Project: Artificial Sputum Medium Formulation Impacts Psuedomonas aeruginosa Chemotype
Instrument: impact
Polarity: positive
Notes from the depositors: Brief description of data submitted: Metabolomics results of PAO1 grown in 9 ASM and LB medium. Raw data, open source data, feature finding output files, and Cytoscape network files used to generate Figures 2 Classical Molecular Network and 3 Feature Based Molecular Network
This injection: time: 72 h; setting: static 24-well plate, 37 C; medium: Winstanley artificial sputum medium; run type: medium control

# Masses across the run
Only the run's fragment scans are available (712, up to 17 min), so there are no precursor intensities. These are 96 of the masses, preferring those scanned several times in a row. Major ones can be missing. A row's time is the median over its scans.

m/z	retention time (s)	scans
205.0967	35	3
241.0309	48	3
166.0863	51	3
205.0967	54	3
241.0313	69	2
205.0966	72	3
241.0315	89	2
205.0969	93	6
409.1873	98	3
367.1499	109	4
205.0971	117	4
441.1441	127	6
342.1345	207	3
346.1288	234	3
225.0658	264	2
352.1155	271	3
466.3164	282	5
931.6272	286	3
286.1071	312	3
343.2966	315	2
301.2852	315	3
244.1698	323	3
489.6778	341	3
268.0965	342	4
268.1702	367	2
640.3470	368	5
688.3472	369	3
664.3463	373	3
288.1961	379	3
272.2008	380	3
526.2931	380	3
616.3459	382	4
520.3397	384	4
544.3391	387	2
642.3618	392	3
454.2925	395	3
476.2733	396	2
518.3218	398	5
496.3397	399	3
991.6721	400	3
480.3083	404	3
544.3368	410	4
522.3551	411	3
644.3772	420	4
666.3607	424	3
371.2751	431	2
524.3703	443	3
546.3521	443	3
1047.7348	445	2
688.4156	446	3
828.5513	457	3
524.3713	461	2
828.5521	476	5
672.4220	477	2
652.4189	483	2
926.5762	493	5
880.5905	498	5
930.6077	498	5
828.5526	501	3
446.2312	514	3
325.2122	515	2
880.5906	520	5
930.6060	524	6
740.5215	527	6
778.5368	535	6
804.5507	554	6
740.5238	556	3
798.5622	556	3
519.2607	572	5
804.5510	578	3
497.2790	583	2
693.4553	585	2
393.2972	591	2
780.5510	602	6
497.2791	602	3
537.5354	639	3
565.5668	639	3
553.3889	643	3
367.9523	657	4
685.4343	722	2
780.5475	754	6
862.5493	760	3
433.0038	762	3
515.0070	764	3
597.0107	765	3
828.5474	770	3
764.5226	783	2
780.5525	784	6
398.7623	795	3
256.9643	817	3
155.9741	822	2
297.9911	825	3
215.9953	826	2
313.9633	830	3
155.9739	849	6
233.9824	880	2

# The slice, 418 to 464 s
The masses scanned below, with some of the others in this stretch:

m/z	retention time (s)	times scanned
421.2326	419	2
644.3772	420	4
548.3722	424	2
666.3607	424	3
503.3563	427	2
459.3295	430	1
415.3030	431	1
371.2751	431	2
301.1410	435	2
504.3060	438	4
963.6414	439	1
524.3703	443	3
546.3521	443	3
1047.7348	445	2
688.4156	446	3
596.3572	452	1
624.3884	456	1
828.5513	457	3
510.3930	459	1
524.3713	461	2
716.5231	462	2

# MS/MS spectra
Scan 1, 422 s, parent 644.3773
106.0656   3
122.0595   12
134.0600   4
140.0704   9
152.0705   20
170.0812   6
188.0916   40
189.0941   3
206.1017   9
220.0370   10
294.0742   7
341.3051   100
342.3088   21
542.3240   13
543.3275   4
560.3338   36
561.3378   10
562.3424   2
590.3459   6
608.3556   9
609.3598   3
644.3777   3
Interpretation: Likely formula C29H58NO12P ([M+H]+, ion C29H59NO12P+). Confidence 0.95. Likely class: Glycerophospholipids.
Possible structures for C29H58NO12P [M+H]+ (probability):
  CCCCCCCCCCCCCCCCCC(=O)OCC(O)COP(=O)(O)OCCNCC1(O)OCC(O)C(O)C1O, p=0.32
  CCCCCCCCCCCCCCCCCC(=O)OC(CO)COP(=O)(O)OCCNCC1(O)OCC(O)C(O)C1O, p=0.17
  other, p=0.51
Fragment ions:
  644.3777 precursor
  608.3556 C29H55NO10P+ (loss of 2 H2O)
  590.3459 C29H53NO9P+ (loss of 3 H2O)
  560.3338 C28H51NO8P+
  542.3240 C28H49NO7P+
  341.3051 C21H41O3+
  220.0370 C7H11NO5P+
  206.1017 C8H16NO5+
  188.0916 C8H14NO4+
  170.0812 C8H12NO3+
  152.0705 C8H10NO2+
  140.0704 C7H10NO2+
  122.0595 C7H8NO+

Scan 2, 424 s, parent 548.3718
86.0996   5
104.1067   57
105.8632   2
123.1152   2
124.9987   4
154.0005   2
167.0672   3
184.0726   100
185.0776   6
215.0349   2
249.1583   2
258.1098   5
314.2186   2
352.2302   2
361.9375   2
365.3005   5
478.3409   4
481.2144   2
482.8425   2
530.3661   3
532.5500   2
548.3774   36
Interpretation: LPC 20:2, C28H54NO7P, [M+H]+; lysophosphatidylcholine by its class-specific fragments.
Fragment ions:
  258.1098 C8H21NO6P+
  184.0726 C5H15NO4P+
  124.9987 C2H6O4P+
  104.1067 C5H14NO+

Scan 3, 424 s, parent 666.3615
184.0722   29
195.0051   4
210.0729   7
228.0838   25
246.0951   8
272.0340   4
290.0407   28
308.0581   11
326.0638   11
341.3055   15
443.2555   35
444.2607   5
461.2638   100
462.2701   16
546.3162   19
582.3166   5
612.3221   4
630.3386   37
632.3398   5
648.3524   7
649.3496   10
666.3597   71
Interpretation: Comes out with scan 1, and together they fit one molecule, C29H58NO12P, as [M+H]+ there and [M+Na]+ here. The ion is then C29H58NNaO12P+.
Possible structures for C29H58NO12P [M+Na]+ (probability):
  CCCCCCCCCCCCCCCCCC(=O)OCC(O)COP(=O)(O)OCCNCC1(O)OCC(O)C(O)C1O, p=0.11
  CCCCCCCCCCCCCCCCCC(=O)OCC(O)COP(=O)(O)OCCNC1OC(CO)C(O)C(O)C1O (in silico), p=0.05
  CCCCCCCCCCCCCCCCCC(=O)OC(CO)COP(=O)(O)OCCNCC1(O)OCC(O)C(O)C1O, p=0.04
  other, p=0.80
Fragment ions:
  666.3597 precursor
  341.3055 C21H41O3+
  246.0951 C8H17NNaO6+
  228.0838 C8H15NNaO5+
  210.0729 C8H13NNaO4+

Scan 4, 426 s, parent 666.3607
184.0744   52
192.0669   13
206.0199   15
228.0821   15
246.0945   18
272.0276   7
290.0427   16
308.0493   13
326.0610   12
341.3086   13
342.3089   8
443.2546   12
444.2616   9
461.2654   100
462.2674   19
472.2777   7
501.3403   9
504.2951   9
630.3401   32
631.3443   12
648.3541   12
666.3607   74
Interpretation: Elutes with scan 1, and together they fit one molecule, C29H58NO12P, as [M+H]+ there and [M+Na]+ here. That would make the ion C29H58NNaO12P+.
Possible structures for C29H58NO12P [M+Na]+ (probability):
  CCCCCCCCCCCCCCCCCC(=O)OCC(O)COP(=O)(O)OCCNCC1(O)OCC(O)C(O)C1O, p=0.11
  CCCCCCCCCCCCCCCCCC(=O)OCC(O)COP(=O)(O)OCCNC1OC(CO)C(O)C(O)C1O (in silico), p=0.05
  CCCCCCCCCCCCCCCCCC(=O)OC(CO)COP(=O)(O)OCCNCC1(O)OCC(O)C(O)C1O, p=0.04
  other, p=0.80
Fragment ions:
  666.3607 precursor
  472.2777 C22H44NNaO6P+
  443.2546 C21H41NaO6P+
  341.3086 C24H39N+•
  246.0945 C8H17NNaO6+

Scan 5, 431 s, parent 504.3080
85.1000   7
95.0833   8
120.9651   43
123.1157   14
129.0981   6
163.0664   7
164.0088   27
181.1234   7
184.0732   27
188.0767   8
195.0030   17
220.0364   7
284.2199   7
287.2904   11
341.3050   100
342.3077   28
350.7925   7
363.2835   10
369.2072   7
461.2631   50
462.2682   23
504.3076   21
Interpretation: The ion is C23H48NNaO7P+. Confidence 1.00. Likely class: Glycerophospholipids.
Fragment ions:
  504.3076 precursor
  461.2631 C21H43NaO7P+ (loss of C2H5N)
  341.3050 C21H41O3+
  195.0030 C3H9NaO6P+
  164.0088 C2H8NNaO4P+
  123.1157 C9H15+

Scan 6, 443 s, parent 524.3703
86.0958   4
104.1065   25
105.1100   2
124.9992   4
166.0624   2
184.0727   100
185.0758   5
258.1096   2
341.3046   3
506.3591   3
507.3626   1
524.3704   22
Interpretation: Fragments are those of a lysophosphatidylcholine. Mass fits LPC 18:0, C26H54NO7P, as [M+H]+. Branching and the place of the chain on the backbone are not determined.
Fragment ions:
  524.3704 precursor
  184.0727 C5H15NO4P+
  124.9992 C2H6O4P+
  104.1065 C5H14NO+
  86.0958 C5H12N+

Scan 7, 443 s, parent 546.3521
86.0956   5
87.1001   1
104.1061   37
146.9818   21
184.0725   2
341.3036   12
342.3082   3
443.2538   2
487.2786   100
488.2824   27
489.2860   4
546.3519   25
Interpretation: Appears at about the same time as scan 6, and the two masses fit one molecule, C26H54NO7P, as [M+H]+ there and [M+Na]+ here. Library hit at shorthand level: LPC 18:0 | C26H54NO7P | [M+Na]+. Branching and the place of the chain on the backbone are not determined. Belongs to lysophosphatidylcholine.
Fragment ions:
  546.3519 precursor
  487.2786 C23H45NaO7P+ (loss of C3H9N)
  341.3036 C21H41O3+
  146.9818 C2H5NaO4P+
  104.1061 C5H14NO+
  86.0956 C5H12N+

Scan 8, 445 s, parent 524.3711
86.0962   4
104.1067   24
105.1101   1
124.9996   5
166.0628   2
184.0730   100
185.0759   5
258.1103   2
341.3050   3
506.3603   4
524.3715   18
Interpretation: Fragments are those of a lysophosphatidylcholine. Mass fits LPC 18:0, C26H54NO7P, as [M+H]+.
Fragment ions:
  524.3715 precursor
  184.0730 C5H15NO4P+
  124.9996 C2H6O4P+
  104.1067 C5H14NO+
  86.0962 C5H12N+

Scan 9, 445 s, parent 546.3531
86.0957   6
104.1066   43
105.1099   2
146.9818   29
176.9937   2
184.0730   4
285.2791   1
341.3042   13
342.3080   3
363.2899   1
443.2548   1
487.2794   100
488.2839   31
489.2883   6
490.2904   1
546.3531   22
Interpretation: Elutes with scan 6, and the two masses fit one molecule, C26H54NO7P, as [M+H]+ there and [M+Na]+ here. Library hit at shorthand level: LPC 18:0 | C26H54NO7P | [M+Na]+. Branching and the place of the chain on the backbone are not determined.
Fragment ions:
  546.3531 precursor
  487.2794 C23H45NaO7P+ (loss of C3H9N)
  341.3042 C21H41O3+
  146.9818 C2H5NaO4P+
  104.1066 C5H14NO+
  86.0957 C5H12N+

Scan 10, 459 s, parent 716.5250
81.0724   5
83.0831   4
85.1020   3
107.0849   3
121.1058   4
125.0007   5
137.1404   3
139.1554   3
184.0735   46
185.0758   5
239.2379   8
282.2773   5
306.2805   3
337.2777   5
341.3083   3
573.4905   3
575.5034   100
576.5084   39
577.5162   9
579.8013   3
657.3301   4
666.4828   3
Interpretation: The ion is C39H75NO8P+. Confidence 1.00. Likely class: Glycerophospholipids.
Fragment ions:
  577.5162 C37H69O4+
  575.5034 C37H67O4+
  282.2773 C18H36NO+
  184.0735 C5H15NO4P+

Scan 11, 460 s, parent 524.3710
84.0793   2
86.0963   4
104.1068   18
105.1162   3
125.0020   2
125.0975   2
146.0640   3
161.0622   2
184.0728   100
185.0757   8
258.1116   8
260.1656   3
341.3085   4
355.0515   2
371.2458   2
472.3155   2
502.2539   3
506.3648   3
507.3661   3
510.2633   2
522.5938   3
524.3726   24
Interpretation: Fragments are those of a lysophosphatidylcholine. Mass fits LPC 18:0, C26H54NO7P, as [M+H]+. The spectrum gives chain length, not branching or attachment site.
Fragment ions:
  524.3726 precursor
  184.0728 C5H15NO4P+
  104.1068 C5H14NO+

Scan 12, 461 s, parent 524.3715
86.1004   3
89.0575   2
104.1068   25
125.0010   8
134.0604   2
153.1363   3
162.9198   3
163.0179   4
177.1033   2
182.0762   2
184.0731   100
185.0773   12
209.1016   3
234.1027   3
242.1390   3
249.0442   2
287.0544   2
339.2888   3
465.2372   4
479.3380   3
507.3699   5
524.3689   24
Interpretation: lysophosphatidylcholine; LPC 18:0; C26H54NO7P; [M+H]+. Branching and the place of the chain on the backbone are not determined.
Fragment ions:
  524.3689 precursor
  184.0731 C5H15NO4P+
  104.1068 C5H14NO+

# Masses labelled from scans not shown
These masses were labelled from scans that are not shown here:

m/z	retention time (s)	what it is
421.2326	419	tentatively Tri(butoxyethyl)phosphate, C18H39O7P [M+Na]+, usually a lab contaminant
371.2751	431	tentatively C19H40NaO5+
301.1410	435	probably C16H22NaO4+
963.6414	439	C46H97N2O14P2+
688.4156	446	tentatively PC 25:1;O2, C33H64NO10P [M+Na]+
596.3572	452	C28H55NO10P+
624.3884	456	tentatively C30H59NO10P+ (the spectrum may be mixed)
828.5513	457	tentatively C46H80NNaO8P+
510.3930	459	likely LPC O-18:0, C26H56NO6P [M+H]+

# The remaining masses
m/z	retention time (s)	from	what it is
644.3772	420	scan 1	probably C29H58NO12P [M+H]+
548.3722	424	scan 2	LPC 20:2, C28H54NO7P [M+H]+
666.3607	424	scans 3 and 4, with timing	probably [M+Na]+ of the molecule that gives 644.3772 (C29H58NO12P)
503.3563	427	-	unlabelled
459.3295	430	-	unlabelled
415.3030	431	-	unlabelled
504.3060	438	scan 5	C23H48NNaO7P+
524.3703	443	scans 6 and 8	LPC 18:0, C26H54NO7P [M+H]+
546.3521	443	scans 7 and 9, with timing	probably [M+Na]+ of the molecule that gives 524.3703 (LPC 18:0)
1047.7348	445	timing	probably [2M+H]+ of the molecule that gives 524.3703 (LPC 18:0)
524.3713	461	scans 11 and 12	LPC 18:0, C26H54NO7P [M+H]+
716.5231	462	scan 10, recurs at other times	C39H75NO8P+ (perhaps background, or a peak's tail)

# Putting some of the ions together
- At 420 s, 2 masses probably come from one molecule, C29H58NO12P: 644.3772 [M+H]+ and 666.3607 [M+Na]+.
- At 443 s, 3 masses probably come from one molecule, LPC 18:0 (C26H54NO7P): 524.3703 [M+H]+, 546.3521 [M+Na]+ and 1047.7348 [2M+H]+.